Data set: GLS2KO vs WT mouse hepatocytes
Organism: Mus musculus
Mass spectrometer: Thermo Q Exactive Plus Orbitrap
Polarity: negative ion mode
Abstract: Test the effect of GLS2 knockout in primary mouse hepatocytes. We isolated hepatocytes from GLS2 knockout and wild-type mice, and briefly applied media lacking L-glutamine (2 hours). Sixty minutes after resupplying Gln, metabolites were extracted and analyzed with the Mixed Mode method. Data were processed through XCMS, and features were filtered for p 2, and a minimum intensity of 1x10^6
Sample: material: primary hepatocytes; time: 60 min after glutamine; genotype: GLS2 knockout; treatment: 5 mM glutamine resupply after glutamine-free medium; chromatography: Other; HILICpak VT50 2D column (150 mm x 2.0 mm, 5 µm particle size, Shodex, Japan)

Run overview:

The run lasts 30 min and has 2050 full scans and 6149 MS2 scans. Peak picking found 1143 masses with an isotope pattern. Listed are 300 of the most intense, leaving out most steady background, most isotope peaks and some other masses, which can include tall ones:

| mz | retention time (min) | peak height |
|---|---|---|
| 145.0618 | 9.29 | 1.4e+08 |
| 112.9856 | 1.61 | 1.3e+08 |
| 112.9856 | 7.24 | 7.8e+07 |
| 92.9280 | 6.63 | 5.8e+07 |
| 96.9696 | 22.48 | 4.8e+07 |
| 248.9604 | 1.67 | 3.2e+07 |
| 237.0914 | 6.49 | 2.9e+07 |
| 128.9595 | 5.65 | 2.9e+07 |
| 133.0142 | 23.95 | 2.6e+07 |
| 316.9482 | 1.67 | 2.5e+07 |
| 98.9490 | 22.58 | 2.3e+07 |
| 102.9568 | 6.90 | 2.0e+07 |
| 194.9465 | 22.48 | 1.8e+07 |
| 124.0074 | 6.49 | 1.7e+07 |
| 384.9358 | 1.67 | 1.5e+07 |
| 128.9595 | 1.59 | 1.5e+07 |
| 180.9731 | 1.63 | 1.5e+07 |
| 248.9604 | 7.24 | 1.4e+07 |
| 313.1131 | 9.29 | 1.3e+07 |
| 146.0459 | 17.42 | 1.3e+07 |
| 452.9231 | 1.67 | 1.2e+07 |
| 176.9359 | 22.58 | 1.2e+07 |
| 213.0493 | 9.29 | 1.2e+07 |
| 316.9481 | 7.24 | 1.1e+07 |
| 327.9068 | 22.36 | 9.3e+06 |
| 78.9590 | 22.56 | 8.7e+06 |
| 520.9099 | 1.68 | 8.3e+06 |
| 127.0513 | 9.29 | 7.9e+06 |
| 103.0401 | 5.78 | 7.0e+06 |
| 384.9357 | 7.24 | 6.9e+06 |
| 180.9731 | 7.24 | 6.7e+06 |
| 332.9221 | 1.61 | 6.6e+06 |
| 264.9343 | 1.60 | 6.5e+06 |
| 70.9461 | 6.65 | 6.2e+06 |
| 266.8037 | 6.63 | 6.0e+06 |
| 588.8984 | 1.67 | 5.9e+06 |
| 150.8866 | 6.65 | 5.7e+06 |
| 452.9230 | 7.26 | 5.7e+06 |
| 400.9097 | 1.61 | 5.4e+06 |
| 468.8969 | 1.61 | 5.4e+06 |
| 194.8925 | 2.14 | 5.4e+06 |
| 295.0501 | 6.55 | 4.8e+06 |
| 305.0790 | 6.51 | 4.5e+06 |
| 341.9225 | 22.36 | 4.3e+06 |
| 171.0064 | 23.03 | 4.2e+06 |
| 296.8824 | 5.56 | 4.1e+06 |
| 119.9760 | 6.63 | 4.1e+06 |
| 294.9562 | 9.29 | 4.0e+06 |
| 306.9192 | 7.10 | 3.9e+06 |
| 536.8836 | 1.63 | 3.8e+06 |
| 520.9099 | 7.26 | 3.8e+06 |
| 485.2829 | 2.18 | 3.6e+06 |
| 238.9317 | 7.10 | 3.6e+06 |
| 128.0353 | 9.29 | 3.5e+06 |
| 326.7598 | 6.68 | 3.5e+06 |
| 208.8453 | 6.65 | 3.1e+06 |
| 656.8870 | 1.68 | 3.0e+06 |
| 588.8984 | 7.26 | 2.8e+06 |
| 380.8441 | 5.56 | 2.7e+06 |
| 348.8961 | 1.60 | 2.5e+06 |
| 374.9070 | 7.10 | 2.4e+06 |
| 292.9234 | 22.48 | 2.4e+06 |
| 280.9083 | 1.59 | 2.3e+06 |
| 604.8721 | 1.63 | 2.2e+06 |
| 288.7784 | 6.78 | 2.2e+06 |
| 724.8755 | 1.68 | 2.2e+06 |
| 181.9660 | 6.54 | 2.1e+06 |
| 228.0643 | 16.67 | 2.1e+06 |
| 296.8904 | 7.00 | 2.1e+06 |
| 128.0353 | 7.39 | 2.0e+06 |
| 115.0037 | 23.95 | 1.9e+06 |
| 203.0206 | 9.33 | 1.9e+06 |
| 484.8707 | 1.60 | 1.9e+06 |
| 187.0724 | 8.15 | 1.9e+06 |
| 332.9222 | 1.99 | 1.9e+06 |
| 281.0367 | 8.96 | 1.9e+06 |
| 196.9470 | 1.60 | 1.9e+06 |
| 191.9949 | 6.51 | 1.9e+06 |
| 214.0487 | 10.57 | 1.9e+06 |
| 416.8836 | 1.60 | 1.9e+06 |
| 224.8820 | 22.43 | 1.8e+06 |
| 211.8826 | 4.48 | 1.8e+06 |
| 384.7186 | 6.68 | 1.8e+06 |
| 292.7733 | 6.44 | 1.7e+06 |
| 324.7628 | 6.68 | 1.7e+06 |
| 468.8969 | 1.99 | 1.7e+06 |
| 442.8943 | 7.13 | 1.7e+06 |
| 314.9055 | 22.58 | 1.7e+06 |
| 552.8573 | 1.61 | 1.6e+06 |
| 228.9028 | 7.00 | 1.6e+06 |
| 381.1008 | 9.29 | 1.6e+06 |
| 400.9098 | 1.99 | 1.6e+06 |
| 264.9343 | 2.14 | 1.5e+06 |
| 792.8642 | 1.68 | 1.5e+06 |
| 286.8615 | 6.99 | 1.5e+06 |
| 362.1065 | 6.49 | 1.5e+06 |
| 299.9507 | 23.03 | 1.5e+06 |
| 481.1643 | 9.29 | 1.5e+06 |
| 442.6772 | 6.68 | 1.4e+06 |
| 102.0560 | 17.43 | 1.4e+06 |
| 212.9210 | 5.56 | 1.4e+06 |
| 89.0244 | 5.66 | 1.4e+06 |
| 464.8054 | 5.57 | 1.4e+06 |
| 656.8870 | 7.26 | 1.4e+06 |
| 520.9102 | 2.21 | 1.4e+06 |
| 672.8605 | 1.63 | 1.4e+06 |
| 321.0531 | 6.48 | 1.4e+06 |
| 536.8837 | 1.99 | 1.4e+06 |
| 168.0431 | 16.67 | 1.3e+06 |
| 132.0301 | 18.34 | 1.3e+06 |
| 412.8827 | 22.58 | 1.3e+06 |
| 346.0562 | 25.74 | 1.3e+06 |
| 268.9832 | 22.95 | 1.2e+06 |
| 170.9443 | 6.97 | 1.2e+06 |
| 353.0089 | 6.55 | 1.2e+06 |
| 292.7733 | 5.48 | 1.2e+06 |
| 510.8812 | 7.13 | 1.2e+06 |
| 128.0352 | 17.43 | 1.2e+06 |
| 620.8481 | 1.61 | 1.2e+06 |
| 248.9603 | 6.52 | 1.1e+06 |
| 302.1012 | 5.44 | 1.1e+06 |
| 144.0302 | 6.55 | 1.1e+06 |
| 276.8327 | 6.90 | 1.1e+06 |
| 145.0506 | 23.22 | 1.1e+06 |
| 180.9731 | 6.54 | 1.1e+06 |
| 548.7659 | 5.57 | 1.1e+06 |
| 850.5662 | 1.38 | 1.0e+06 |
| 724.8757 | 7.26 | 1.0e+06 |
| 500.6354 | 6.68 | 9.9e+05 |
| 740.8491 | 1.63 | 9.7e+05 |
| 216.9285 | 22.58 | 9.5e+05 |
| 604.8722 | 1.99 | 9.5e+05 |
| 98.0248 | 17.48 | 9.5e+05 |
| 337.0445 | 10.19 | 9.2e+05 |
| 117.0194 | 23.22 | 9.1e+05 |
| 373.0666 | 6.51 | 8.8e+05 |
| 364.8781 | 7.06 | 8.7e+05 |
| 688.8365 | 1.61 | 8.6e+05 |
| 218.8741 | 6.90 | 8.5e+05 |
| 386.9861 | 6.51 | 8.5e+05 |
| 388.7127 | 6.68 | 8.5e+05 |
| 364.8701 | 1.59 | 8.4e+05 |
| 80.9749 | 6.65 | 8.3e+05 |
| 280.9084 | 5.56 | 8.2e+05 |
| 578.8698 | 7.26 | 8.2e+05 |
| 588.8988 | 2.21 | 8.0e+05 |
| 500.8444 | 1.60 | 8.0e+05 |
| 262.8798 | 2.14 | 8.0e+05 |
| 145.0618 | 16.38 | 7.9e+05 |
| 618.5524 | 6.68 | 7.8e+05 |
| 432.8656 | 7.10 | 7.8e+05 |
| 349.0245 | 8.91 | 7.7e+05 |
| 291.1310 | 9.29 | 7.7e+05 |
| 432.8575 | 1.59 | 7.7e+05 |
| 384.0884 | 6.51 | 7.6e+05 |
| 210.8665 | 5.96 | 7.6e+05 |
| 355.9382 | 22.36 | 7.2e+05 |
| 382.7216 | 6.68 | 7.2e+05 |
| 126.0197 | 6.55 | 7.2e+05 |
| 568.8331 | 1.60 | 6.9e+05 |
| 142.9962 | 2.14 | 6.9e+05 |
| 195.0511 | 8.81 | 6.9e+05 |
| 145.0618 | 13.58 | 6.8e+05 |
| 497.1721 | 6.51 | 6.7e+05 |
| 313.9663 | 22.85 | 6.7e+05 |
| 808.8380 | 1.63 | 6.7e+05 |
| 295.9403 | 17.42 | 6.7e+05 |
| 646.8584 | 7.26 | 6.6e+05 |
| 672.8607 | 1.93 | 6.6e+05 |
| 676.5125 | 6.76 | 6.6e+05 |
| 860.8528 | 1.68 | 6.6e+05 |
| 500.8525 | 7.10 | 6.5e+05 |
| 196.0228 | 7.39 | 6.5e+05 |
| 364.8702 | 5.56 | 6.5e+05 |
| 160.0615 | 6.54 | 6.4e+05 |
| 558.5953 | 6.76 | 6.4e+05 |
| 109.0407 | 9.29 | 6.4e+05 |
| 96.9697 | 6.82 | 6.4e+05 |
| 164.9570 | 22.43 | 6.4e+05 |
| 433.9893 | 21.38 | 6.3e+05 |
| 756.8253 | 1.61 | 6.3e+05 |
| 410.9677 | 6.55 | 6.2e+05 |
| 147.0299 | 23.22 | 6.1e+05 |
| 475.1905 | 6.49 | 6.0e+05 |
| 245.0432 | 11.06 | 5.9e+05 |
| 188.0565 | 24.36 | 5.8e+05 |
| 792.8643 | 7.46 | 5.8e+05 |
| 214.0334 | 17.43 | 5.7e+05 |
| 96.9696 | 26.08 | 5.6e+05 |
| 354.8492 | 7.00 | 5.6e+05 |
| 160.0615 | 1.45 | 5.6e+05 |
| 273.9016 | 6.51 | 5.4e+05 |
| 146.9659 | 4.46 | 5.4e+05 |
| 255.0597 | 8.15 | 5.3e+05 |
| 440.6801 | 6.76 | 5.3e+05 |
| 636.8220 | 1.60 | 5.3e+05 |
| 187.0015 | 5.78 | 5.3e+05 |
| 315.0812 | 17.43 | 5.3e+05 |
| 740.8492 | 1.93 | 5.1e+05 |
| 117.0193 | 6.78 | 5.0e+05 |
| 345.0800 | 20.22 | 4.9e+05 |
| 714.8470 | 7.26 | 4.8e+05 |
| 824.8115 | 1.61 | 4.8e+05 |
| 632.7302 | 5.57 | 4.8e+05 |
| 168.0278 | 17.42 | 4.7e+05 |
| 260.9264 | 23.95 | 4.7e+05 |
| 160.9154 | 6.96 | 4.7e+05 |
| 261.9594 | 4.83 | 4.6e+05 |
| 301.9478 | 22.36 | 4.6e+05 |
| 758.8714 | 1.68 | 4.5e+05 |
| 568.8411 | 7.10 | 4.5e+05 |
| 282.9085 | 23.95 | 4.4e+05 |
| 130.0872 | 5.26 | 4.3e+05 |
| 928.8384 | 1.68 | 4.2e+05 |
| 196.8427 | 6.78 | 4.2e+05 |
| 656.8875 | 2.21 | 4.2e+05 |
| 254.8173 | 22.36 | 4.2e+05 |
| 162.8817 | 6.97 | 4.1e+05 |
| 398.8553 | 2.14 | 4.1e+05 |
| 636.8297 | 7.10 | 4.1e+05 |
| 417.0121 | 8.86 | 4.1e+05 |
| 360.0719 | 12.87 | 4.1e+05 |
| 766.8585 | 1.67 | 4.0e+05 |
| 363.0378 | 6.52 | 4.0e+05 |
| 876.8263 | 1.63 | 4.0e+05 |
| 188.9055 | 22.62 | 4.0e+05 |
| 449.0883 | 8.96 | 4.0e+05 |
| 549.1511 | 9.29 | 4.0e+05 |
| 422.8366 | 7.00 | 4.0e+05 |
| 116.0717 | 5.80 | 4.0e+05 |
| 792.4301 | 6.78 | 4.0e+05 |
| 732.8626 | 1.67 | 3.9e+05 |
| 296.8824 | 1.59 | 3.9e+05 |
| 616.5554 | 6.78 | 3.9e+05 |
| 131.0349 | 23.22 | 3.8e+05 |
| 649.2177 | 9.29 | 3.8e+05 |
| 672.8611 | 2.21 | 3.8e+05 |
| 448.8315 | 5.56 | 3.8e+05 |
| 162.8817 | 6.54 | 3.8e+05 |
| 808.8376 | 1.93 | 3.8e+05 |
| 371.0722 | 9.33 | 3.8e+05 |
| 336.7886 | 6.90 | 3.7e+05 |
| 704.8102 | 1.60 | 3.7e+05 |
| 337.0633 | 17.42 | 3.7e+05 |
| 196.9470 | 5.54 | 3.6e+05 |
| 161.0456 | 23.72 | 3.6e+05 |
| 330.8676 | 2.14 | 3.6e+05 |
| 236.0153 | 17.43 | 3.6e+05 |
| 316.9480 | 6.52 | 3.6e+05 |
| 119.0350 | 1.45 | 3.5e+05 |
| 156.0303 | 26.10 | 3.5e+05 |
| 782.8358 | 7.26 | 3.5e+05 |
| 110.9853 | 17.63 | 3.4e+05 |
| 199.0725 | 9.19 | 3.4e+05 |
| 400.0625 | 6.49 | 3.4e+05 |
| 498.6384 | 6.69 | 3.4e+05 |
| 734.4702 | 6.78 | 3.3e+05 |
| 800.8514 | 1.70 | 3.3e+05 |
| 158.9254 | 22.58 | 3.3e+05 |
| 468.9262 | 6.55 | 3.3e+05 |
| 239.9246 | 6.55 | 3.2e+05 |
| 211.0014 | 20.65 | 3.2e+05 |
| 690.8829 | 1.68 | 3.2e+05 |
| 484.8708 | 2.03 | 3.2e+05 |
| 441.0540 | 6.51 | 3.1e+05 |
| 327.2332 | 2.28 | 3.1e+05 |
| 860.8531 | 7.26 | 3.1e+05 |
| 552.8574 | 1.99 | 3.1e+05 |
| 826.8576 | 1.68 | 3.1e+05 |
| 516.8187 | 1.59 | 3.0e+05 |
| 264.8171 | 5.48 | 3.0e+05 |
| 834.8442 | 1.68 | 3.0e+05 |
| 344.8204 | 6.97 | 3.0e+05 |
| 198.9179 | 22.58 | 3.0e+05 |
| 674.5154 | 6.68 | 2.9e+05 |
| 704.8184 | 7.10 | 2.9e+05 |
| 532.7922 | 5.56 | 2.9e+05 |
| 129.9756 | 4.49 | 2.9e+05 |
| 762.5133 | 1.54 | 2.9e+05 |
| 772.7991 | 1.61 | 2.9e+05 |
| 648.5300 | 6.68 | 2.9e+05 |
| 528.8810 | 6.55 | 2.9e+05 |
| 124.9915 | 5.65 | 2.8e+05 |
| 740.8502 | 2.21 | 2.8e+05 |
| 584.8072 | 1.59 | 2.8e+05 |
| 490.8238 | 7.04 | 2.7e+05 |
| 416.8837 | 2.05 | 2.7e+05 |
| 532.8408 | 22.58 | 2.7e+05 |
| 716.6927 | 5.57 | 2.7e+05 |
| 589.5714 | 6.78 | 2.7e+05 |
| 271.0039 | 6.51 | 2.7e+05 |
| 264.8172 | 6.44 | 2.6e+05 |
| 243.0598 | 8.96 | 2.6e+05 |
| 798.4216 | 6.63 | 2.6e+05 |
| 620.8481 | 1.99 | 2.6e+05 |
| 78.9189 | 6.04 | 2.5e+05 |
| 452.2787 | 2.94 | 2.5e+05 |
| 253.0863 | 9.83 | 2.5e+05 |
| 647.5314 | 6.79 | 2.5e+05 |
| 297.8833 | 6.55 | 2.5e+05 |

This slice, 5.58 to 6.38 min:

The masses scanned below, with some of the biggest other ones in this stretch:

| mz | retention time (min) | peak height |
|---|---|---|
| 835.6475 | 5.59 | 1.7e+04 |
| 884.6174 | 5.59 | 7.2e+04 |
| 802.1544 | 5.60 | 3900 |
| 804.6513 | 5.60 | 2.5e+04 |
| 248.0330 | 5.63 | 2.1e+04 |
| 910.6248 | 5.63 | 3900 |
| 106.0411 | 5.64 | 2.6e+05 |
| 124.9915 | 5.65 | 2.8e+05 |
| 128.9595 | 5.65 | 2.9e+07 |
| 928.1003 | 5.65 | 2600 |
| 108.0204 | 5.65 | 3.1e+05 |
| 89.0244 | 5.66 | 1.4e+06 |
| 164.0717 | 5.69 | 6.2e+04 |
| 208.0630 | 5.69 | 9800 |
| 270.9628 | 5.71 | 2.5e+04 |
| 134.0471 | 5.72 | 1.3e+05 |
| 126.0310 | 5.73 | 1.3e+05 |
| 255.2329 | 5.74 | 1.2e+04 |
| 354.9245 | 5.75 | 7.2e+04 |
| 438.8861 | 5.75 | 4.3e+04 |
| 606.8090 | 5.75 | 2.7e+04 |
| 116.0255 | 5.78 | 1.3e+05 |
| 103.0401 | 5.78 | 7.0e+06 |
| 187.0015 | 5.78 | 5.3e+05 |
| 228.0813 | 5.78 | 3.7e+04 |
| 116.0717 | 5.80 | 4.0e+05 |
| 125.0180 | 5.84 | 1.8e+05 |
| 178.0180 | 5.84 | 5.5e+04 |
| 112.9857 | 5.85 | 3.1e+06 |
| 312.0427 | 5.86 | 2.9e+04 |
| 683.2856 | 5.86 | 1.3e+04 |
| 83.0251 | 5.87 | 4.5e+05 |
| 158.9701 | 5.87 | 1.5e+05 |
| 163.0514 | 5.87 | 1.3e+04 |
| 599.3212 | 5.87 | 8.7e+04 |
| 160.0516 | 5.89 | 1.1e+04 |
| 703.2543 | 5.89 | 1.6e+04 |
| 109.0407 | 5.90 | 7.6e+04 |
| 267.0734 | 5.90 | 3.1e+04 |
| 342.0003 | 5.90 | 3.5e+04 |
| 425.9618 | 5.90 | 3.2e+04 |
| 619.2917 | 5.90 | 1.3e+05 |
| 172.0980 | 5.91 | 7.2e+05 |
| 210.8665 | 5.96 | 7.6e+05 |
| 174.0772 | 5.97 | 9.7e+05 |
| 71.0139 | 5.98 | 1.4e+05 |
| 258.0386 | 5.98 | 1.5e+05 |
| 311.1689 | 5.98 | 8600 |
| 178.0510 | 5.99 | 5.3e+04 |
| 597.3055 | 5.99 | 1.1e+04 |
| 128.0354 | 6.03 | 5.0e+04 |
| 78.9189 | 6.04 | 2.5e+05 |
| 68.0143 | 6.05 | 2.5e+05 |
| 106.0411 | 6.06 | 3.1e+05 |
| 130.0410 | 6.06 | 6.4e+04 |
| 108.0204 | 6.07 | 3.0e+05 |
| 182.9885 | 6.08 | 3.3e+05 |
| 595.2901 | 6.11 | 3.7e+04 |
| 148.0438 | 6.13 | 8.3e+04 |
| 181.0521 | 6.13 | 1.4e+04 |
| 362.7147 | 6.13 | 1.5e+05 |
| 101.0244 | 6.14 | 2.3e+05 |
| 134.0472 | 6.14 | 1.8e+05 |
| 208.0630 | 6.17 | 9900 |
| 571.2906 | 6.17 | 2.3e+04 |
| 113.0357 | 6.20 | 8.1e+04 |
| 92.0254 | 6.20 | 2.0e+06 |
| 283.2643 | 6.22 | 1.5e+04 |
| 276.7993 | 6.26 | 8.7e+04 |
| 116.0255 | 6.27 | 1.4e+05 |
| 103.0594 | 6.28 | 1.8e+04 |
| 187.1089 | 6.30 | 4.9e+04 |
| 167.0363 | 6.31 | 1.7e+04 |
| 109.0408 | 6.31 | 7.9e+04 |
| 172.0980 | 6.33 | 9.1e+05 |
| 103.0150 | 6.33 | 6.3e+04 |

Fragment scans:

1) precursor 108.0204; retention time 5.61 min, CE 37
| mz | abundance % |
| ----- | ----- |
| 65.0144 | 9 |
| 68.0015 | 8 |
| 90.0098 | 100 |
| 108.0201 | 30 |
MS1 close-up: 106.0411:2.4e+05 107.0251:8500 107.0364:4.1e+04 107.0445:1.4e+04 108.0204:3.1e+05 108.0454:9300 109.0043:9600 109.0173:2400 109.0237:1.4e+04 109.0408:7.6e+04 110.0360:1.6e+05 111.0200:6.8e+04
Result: Ion C4H2N3O-, likely [M-H]- of C4H3N3O; structure open.
Annotated peaks: 65.0144: C3HN2- (HNCO lost); 90.0098: C4N3- (H2O lost); 108.0201: C4H2N3O- (precursor)

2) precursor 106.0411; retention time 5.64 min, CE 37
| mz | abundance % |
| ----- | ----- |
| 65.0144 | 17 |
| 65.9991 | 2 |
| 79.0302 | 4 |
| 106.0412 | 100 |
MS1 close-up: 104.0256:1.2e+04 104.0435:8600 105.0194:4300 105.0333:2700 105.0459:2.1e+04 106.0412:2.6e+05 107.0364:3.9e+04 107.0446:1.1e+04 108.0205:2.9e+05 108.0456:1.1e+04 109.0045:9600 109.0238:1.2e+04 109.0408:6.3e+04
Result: Ion C5H4N3-, likely [M-H]- of C5H5N3; structure open.
Annotated peaks: 65.0144: C3HN2- (C2H3N lost); 79.0302: C4H3N2- (HCN lost); 106.0412: C5H4N3- (precursor)

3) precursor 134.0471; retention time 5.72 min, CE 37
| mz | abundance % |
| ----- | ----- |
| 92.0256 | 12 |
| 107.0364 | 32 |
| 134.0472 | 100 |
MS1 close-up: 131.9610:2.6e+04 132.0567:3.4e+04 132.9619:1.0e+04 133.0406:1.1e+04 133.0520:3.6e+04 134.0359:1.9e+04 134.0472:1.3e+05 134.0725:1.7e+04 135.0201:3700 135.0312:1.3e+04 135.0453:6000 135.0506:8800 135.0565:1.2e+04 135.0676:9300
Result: Composition C5H4N5-; not identified further.
Annotated peaks: 92.0256: C4H2N3- (CH2N2 lost); 107.0364: C4H3N4- (HCN lost); 134.0472: C5H4N5- (precursor)

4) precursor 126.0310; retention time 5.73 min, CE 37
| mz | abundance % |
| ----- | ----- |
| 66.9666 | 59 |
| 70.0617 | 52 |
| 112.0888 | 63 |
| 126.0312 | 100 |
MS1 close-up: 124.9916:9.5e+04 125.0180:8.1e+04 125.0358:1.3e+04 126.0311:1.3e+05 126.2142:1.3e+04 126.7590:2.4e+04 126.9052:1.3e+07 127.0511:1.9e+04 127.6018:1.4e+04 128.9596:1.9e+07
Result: Tentative composition C4H4N3O2-. Much of the strong signal is not assigned to this ion.

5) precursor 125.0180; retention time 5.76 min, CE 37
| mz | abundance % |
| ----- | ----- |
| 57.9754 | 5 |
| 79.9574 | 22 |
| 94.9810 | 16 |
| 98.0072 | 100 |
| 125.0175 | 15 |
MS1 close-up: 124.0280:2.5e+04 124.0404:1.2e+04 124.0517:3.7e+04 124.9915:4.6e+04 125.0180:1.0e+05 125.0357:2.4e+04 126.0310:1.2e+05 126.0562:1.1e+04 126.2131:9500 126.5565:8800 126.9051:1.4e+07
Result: Tentative composition C5H5N2S-.
Annotated peaks: 57.9754: CNS- (C4H5N lost); 98.0072: C4H4NS- (HCN lost); 125.0175: C5H5N2S- (precursor)

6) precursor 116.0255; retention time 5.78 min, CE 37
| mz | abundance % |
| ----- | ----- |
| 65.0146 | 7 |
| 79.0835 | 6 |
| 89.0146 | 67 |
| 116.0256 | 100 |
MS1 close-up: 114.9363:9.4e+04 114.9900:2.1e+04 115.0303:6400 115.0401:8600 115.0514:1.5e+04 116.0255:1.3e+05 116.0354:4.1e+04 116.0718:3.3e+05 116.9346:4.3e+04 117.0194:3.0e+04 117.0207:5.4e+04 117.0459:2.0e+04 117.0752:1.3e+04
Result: Ion C6H2N3-, likely [M-H]- of C6H3N3; structure open. The spectrum may be mixed.

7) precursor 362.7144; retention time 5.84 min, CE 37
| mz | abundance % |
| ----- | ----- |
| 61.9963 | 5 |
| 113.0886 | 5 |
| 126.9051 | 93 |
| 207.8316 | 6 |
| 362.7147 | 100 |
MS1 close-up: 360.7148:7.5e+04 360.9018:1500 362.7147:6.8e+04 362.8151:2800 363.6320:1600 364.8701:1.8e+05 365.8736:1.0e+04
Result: Reads as inorganic or metal-containing ion.

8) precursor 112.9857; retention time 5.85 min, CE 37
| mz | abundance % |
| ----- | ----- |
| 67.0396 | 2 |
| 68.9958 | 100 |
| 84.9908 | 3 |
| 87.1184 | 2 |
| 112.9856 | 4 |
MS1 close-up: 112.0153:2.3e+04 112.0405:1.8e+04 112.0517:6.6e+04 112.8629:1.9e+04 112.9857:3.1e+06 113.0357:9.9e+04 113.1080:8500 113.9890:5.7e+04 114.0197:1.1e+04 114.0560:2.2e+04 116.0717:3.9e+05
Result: Likely Trifluoroacetic acid, O=C(O)C(F)(F)F (C2HF3O2, [M-H]-).
Annotated peaks: 68.9958: CF3- (CO2 lost); 112.9856: C2F3O2- (precursor)
Ranked candidates for C2HF3O2 [M-H]-: Trifluoroacetic acid, O=C(O)C(F)(F)F: 0.80; other: 0.20

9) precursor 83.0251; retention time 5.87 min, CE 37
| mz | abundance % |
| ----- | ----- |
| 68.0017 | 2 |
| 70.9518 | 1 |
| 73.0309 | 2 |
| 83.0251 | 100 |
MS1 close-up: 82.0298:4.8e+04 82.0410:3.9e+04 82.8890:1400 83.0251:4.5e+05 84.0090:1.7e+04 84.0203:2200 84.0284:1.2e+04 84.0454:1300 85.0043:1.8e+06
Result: Ion C3H3N2O-, likely [M-H]- of C3H4N2O; structure open.

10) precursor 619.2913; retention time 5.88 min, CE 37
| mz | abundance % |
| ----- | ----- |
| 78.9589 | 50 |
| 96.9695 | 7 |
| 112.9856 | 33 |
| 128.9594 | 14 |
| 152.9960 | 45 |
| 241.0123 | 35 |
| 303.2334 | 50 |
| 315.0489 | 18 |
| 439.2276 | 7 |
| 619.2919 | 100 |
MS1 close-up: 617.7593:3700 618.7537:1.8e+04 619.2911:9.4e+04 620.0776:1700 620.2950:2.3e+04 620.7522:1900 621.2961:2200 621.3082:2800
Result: Level 3: LPI 20:4 | C29H49O12P | [M-H]-.
Annotated peaks: 78.9589: O3P-; 96.9695: H2O4P-; 152.9960: C3H6O5P-; 241.0123: C6H10O8P-; 303.2334: C20H31O2-; 315.0489: C9H16O10P-; 619.2919: C29H48O12P- (precursor)

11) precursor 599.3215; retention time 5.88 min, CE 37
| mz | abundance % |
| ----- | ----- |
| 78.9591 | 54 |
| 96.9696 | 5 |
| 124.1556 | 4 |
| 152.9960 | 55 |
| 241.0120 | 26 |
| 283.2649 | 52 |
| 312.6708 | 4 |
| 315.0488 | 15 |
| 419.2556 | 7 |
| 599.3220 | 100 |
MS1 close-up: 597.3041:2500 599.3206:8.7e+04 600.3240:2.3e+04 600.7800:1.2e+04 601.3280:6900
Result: Lipid: LPI 18:0 (C27H53O12P, [M-H]-). The spectrum gives chain length, not branching or attachment site.
Annotated peaks: 78.9591: O3P-; 96.9696: H2O4P-; 152.9960: C3H6O5P-; 241.0120: C6H10O8P-; 283.2649: C18H35O2-; 315.0488: C9H16O10P-; 419.2556: C21H40O6P-; 599.3220: C27H52O12P- (precursor)

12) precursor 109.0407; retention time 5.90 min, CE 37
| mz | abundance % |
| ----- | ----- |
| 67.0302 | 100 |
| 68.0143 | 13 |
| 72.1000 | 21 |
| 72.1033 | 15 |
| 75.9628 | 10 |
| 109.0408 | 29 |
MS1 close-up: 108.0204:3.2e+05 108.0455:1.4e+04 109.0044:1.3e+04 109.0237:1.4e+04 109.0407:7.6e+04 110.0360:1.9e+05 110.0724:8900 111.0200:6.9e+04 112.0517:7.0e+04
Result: Ion C5H5N2O-, likely [M-H]- of C5H6N2O; structure open.
Annotated peaks: 67.0302: C3H3N2- (C2H2O lost); 68.0143: C3H2NO- (C2H3N lost); 109.0408: C5H5N2O- (precursor)
Ranked candidates for C5H6N2O [M-H]-: 1-Acetylimidazole, CC(=O)n1ccnc1: 0.27; other: 0.73

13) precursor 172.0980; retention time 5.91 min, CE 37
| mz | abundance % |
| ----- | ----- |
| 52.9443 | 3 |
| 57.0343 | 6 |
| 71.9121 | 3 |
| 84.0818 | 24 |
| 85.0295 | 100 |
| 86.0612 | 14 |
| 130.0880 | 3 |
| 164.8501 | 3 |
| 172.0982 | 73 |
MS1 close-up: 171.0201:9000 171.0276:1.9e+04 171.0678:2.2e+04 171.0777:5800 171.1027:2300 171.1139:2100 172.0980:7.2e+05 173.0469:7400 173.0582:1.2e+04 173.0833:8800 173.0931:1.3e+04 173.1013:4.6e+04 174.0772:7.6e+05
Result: Ion C8H14NO3-, likely [M-H]- of C8H15NO3; structure open.
Annotated peaks: 57.0343: C3H5O-; 84.0818: C5H10N- (C3H4O3 lost); 85.0295: C4H5O2- (C4H9NO lost); 86.0612: C4H8NO- (C4H6O2 lost); 172.0982: C8H14NO3- (precursor)
Ranked candidates for C8H15NO3 [M-H]-: CC(C)(C(=O)O)N1CCOCC1: 0.33; other: 0.67

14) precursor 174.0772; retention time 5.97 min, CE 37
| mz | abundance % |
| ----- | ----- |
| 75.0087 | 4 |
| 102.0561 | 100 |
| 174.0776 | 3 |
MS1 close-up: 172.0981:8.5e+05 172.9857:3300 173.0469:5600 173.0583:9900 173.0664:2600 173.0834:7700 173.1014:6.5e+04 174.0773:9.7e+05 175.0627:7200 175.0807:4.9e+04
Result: Ion C7H12NO4-, likely [M-H]- of C7H13NO4; structure open. Class: Carboxylic acids and derivatives.
Annotated peaks: 75.0087: C2H3O3- (C5H9NO lost); 102.0561: C4H8NO2- (C3H4O2 lost); 174.0776: C7H12NO4- (precursor)

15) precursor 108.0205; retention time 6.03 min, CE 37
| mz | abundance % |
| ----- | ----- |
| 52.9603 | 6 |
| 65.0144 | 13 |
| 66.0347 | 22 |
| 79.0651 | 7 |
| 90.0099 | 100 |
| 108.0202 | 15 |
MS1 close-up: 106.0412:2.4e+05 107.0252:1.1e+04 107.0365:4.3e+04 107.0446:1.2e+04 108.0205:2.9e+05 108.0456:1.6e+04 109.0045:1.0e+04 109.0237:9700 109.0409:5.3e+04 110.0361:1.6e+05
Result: Ion C4H2N3O-, likely [M-H]- of C4H3N3O; structure open.
Annotated peaks: 65.0144: C3HN2- (HNCO lost); 90.0099: C4N3- (H2O lost); 108.0202: C4H2N3O- (precursor)
Ranked candidates for C4H3N3O [M-H]-: 2-[amino(hydroxy)methylidene]propanedinitrile, N#CC(C#N)=C(N)O: 0.20; N#CCC(C#N)=NO (in silico): 0.11; 2-[(hydroxyamino)methylidene]propanedinitrile, N#CC(C#N)=CNO: 0.07; other: 0.62

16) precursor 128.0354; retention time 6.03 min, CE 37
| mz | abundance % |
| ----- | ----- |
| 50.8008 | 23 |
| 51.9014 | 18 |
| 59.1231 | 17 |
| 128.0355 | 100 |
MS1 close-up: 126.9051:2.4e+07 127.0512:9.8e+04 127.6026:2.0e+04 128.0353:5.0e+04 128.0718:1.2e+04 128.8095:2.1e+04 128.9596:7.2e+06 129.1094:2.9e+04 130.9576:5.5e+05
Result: Tentative composition C5H6NO3-. This ion alone may not settle the call.

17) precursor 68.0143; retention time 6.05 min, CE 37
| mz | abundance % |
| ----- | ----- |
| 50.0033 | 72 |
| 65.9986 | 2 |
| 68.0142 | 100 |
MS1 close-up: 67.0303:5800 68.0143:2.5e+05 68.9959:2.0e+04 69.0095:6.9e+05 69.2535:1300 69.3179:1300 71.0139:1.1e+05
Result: Ion C3H2NO-, likely [M-H]- of C3H3NO; structure open.
Annotated peaks: 50.0033: C3N- (H2O lost); 68.0142: C3H2NO- (precursor)
Ranked candidates for C3H3NO [M-H]-: Propiolamide, C#CC(N)=O: 0.35; 2-aminocycloprop-2-en-1-one, Nc1cc1=O: 0.15; 3-iminoprop-2-enal, N=C=CC=O: 0.06; other: 0.44

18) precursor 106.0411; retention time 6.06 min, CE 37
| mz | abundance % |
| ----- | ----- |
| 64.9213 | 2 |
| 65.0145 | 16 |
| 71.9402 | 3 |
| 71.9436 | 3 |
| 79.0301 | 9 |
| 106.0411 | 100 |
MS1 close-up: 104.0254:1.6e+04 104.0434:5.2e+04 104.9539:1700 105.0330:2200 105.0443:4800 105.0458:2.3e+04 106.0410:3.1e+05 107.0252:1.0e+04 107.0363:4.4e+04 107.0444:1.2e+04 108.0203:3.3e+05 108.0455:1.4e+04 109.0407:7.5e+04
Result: Ion C5H4N3-, likely [M-H]- of C5H5N3; structure open.
Annotated peaks: 65.0145: C3HN2- (C2H3N lost); 79.0301: C4H3N2- (HCN lost); 106.0411: C5H4N3- (precursor)

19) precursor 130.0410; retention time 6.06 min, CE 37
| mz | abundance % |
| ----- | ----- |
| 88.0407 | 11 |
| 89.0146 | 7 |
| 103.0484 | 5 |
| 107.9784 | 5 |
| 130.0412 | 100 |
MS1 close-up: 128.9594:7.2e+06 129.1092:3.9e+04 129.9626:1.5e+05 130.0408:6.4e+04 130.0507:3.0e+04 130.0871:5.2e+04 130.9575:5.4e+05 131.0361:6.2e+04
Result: Ion C7H4N3-, likely [M-H]- of C7H5N3; structure open. The spectrum may be mixed.

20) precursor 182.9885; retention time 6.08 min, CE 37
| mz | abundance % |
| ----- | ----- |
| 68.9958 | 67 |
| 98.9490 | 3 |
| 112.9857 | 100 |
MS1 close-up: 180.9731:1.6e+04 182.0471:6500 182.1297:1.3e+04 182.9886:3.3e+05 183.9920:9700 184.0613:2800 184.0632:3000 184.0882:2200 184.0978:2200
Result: Tentative composition C3HF6O2-.
Annotated peaks: 68.9958: CF3-; 112.9857: C2F3O2- (CHF3 lost)

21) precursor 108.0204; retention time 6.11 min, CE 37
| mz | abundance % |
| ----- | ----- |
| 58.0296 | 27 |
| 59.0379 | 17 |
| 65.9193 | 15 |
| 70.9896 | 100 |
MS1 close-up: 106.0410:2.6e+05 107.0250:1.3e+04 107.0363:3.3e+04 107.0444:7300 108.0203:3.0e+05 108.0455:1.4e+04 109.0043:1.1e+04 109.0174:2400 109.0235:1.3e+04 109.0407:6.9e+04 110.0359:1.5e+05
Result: Composition C4H2N3O-; not identified further. A better scan would help confirm this. Much of the strong signal is not assigned to this ion.

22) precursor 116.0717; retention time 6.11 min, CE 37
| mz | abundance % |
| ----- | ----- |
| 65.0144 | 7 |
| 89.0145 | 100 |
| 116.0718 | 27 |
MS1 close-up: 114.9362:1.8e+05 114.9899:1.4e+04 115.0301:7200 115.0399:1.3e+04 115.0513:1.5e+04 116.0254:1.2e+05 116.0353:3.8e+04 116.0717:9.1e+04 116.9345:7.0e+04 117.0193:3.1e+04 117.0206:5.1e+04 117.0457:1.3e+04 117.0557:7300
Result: Tentative composition C5H10NO2-. The spectrum may be mixed.

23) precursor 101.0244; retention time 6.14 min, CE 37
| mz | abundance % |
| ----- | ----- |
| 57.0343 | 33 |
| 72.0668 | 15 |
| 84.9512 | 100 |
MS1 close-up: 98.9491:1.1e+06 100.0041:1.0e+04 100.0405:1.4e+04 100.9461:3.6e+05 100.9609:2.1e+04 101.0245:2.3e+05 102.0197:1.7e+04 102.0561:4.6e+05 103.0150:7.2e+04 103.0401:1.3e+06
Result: Ion C4H5O3-, likely [M-H]- of C4H6O3; structure open. The spectrum may be mixed.

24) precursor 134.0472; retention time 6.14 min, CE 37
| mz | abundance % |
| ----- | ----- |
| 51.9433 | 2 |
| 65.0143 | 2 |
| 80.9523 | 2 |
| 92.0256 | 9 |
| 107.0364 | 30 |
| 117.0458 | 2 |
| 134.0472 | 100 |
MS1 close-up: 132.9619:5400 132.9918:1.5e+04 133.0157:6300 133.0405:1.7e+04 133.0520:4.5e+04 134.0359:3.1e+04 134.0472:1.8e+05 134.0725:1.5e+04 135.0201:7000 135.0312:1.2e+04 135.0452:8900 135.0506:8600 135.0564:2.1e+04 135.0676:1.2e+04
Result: Composition C5H4N5-; not identified further.
Annotated peaks: 65.0143: C3HN2- (C2H3N3 lost); 92.0256: C4H2N3- (CH2N2 lost); 107.0364: C4H3N4- (HCN lost); 134.0472: C5H4N5- (precursor)

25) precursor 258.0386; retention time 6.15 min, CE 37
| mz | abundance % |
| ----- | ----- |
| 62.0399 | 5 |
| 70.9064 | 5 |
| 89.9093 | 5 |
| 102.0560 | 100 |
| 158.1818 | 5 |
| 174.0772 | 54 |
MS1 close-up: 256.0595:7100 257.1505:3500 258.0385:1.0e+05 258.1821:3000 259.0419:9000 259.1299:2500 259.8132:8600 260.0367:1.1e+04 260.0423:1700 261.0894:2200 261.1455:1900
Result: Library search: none. No confident formula.

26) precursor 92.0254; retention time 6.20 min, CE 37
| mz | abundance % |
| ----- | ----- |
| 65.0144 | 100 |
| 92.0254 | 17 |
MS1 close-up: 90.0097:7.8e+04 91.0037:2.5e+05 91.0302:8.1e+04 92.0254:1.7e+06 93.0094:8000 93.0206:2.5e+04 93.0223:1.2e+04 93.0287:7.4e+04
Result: Ion C4H2N3-, likely [M-H]- of C4H3N3; structure open. Class: Organonitrogen compounds.
Annotated peaks: 65.0144: C3HN2- (HCN lost); 92.0254: C4H2N3- (precursor)
Ranked candidates for C4H3N3 [M-H]-: 2-(aminomethylidene)propanedinitrile, N#CC(C#N)=CN: 0.29; 2-aminobut-2-enedinitrile, N#CC=C(N)C#N: 0.05; 1H-pyrazole-4-carbonitrile, N#Cc1cn[nH]c1: 0.04; other: 0.62

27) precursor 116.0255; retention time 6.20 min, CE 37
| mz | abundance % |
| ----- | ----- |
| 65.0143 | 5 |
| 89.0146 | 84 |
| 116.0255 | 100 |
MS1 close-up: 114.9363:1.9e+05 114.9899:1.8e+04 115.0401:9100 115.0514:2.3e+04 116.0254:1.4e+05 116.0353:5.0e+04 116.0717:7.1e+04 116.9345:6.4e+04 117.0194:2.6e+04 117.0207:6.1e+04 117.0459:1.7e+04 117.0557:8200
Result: Ion C6H2N3-, likely [M-H]- of C6H3N3; structure open.
Ranked candidates for C6H3N3 [M-H]-: prop-1-ene-1,1,3-tricarbonitrile, N#CCC=C(C#N)C#N: 0.06; 1H-pyrrole-3,4-dicarbonitrile, N#Cc1c[nH]cc1C#N: 0.03; 1H-pyrrole-2,3-dicarbonitrile, N#Cc1cc[nH]c1C#N: 0.03; other: 0.88

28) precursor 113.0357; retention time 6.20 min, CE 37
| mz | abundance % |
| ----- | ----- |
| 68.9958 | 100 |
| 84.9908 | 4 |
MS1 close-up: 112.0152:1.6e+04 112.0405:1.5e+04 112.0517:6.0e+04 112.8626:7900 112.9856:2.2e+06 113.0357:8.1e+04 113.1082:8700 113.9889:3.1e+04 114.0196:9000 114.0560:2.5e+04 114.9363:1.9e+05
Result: Ion C4H5N2O2-, likely [M-H]- of C4H6N2O2; structure open. Much of the strong signal is not assigned to this ion. The spectrum may be mixed.

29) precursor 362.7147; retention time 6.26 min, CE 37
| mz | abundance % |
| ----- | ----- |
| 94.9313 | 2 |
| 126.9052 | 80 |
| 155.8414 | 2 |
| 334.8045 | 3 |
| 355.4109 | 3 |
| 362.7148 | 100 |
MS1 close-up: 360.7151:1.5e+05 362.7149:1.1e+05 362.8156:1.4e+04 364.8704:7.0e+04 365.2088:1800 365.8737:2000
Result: Reads as inorganic or metal-containing ion.

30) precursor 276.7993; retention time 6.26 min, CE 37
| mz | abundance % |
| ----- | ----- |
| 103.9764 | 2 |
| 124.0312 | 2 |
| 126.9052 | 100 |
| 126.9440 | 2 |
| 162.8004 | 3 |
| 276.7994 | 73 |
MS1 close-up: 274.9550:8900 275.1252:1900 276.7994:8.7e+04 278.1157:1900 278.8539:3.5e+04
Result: Reads as inorganic or metal-containing ion.

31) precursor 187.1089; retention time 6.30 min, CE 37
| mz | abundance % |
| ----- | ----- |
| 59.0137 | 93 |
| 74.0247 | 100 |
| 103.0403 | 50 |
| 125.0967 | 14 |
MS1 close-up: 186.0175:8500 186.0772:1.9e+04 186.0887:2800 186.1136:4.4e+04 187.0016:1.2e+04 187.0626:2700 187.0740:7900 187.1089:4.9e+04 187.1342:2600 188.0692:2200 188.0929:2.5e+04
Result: Ion C8H15N2O3-, likely [M-H]- of C8H16N2O3; structure open.
Annotated peaks: 59.0137: C2H3O2-; 74.0247: C2H4NO2-; 103.0403: C4H7O3- (C4H8N2 lost)

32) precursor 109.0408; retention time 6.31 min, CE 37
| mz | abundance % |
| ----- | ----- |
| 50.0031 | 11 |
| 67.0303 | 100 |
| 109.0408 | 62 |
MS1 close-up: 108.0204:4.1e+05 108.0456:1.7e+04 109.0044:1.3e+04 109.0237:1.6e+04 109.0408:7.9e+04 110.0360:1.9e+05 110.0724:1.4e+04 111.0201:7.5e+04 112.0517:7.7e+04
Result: Ion C5H5N2O-, likely [M-H]- of C5H6N2O; structure open.
Annotated peaks: 50.0031: C3N- (C2H5NO lost); 67.0303: C3H3N2- (C2H2O lost); 109.0408: C5H5N2O- (precursor)
Ranked candidates for C5H6N2O [M-H]-: 1-Acetylimidazole, CC(=O)n1ccnc1: 0.28; 1-(1H-pyrazol-5-yl)ethanone, CC(=O)c1ccn[nH]1: 0.07; 1-(1H-imidazol-5-yl)ethanone, CC(=O)c1cnc[nH]1: 0.07; 1-(1H-pyrazol-4-yl)ethanone, CC(=O)c1cn[nH]c1: 0.06; N-[(Z)-2-cyanoethenyl]acetamide, CC(=O)NC=CC#N: 0.03; other: 0.49

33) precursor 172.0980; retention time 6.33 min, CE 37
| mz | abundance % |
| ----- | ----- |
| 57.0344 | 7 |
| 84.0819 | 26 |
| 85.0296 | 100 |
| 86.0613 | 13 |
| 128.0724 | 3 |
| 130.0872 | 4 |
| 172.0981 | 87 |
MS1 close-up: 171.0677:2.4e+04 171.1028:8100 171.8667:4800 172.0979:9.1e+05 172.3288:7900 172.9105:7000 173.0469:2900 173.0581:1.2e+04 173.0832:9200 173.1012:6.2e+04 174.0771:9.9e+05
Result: Ion C8H14NO3-, likely [M-H]- of C8H15NO3; structure open.
Annotated peaks: 57.0344: C3H5O-; 84.0819: C5H10N- (C3H4O3 lost); 85.0296: C4H5O2- (C4H9NO lost); 86.0613: C4H8NO- (C4H6O2 lost); 172.0981: C8H14NO3- (precursor)
Ranked candidates for C8H15NO3 [M-H]-: CC(C)(C(=O)O)N1CCOCC1: 0.33; other: 0.67

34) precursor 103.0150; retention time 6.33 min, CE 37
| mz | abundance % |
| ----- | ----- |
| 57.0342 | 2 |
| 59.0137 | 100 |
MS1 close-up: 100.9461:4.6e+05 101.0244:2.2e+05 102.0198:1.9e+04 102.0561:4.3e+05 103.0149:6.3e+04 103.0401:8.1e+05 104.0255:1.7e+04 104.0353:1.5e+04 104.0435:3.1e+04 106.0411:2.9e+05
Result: Ion C2H3N2O3-, likely [M-H]- of C2H4N2O3; structure open. The spectrum may be mixed.

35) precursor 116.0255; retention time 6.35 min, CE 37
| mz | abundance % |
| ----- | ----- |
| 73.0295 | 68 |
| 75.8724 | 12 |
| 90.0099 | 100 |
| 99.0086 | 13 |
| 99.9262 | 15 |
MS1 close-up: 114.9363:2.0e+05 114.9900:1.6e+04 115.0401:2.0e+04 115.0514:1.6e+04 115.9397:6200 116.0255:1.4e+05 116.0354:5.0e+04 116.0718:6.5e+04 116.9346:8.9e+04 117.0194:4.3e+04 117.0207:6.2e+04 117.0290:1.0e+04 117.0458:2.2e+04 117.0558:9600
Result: Composition C6H2N3-; not identified further. A better scan would help confirm this. Much of the strong signal is not assigned to this ion.

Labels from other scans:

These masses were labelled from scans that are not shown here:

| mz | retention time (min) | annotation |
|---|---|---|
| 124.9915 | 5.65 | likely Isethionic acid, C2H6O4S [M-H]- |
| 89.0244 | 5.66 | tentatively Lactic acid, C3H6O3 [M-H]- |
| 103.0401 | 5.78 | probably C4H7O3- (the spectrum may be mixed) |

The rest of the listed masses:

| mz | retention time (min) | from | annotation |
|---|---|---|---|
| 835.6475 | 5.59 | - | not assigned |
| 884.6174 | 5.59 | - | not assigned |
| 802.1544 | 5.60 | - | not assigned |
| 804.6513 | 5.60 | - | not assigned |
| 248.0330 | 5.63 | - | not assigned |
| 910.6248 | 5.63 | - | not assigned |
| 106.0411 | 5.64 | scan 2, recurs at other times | probably C5H5N3 [M-H]- (perhaps background, or a peak's tail) |
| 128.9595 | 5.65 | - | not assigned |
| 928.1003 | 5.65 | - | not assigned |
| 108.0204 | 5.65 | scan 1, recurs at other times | probably C4H3N3O [M-H]- (perhaps background, or a peak's tail) |
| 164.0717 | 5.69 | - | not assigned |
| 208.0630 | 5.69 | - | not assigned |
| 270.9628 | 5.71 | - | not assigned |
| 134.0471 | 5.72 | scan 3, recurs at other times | C5H4N5- (perhaps background, or a peak's tail) |
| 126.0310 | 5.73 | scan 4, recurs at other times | tentatively C4H4N3O2- (the spectrum may be mixed) (perhaps background, or a peak's tail) |
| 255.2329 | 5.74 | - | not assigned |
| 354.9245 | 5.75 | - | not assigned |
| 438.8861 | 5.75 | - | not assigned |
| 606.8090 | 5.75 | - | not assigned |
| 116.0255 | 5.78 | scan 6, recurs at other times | probably C6H3N3 [M-H]- (the spectrum may be mixed) (perhaps background, or a peak's tail) |
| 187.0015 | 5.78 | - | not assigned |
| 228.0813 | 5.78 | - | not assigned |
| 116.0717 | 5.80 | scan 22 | tentatively C5H10NO2- (the spectrum may be mixed) |
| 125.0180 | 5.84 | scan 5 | tentatively C5H5N2S- |
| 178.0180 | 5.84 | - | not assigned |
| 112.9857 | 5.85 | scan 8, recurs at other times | likely Trifluoroacetic acid, C2HF3O2 [M-H]-, usually a lab contaminant (perhaps background, or a peak's tail) |
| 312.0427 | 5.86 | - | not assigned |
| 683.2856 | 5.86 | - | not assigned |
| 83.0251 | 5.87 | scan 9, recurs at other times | probably C3H4N2O [M-H]- (perhaps background, or a peak's tail) |
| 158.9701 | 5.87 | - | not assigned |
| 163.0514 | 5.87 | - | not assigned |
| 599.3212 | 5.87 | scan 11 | LPI 18:0, C27H53O12P [M-H]- |
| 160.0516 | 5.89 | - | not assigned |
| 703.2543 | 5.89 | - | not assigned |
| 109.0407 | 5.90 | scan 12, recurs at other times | probably C5H6N2O [M-H]- (perhaps background, or a peak's tail) |
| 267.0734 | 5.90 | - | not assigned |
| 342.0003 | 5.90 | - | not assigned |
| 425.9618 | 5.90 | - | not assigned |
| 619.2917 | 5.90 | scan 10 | LPI 20:4, C29H49O12P [M-H]- |
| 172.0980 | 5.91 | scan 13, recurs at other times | probably C8H15NO3 [M-H]- (perhaps background, or a peak's tail) |
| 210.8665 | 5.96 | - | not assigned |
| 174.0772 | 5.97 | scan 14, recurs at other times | probably C7H13NO4 [M-H]- (perhaps background, or a peak's tail) |
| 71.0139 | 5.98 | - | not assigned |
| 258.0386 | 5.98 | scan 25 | not assigned |
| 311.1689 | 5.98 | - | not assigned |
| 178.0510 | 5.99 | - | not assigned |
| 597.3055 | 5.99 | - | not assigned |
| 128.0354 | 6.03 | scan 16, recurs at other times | tentatively C5H6NO3- (perhaps background, or a peak's tail) |
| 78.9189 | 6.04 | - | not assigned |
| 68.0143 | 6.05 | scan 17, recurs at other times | probably C3H3NO [M-H]- (perhaps background, or a peak's tail) |
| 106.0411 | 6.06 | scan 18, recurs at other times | probably C5H5N3 [M-H]- (perhaps background, or a peak's tail) |
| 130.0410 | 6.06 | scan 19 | probably C7H5N3 [M-H]- (the spectrum may be mixed) |
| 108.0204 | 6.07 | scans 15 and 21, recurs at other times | probably C4H3N3O [M-H]- (perhaps background, or a peak's tail) |
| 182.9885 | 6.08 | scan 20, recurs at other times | tentatively C3HF6O2- (perhaps background, or a peak's tail) |
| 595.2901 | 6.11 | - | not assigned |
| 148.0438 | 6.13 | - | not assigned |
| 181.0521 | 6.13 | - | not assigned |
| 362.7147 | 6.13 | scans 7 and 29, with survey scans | probably an isotope peak of 360.7151 |
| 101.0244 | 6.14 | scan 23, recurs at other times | probably C4H6O3 [M-H]- (the spectrum may be mixed) (perhaps background, or a peak's tail) |
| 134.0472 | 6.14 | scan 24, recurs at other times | C5H4N5- (perhaps background, or a peak's tail) |
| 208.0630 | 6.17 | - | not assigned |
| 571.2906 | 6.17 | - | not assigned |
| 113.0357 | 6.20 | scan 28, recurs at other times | probably C4H6N2O2 [M-H]- (the spectrum may be mixed) (perhaps background, or a peak's tail) |
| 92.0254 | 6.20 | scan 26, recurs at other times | probably C4H3N3 [M-H]- (perhaps background, or a peak's tail) |
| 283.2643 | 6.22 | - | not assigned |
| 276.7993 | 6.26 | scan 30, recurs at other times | probably an inorganic or metal-containing ion (perhaps background, or a peak's tail) |
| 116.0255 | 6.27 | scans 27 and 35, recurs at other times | probably C6H3N3 [M-H]- (perhaps background, or a peak's tail) |
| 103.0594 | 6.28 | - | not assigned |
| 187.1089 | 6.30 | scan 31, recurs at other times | probably C8H16N2O3 [M-H]- (perhaps background, or a peak's tail) |
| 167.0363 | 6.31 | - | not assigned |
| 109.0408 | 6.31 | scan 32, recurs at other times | probably C5H6N2O [M-H]- (perhaps background, or a peak's tail) |
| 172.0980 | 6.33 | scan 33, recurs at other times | probably C8H15NO3 [M-H]- (perhaps background, or a peak's tail) |
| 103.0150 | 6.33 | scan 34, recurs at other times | probably C2H4N2O3 [M-H]- (the spectrum may be mixed) (perhaps background, or a peak's tail) |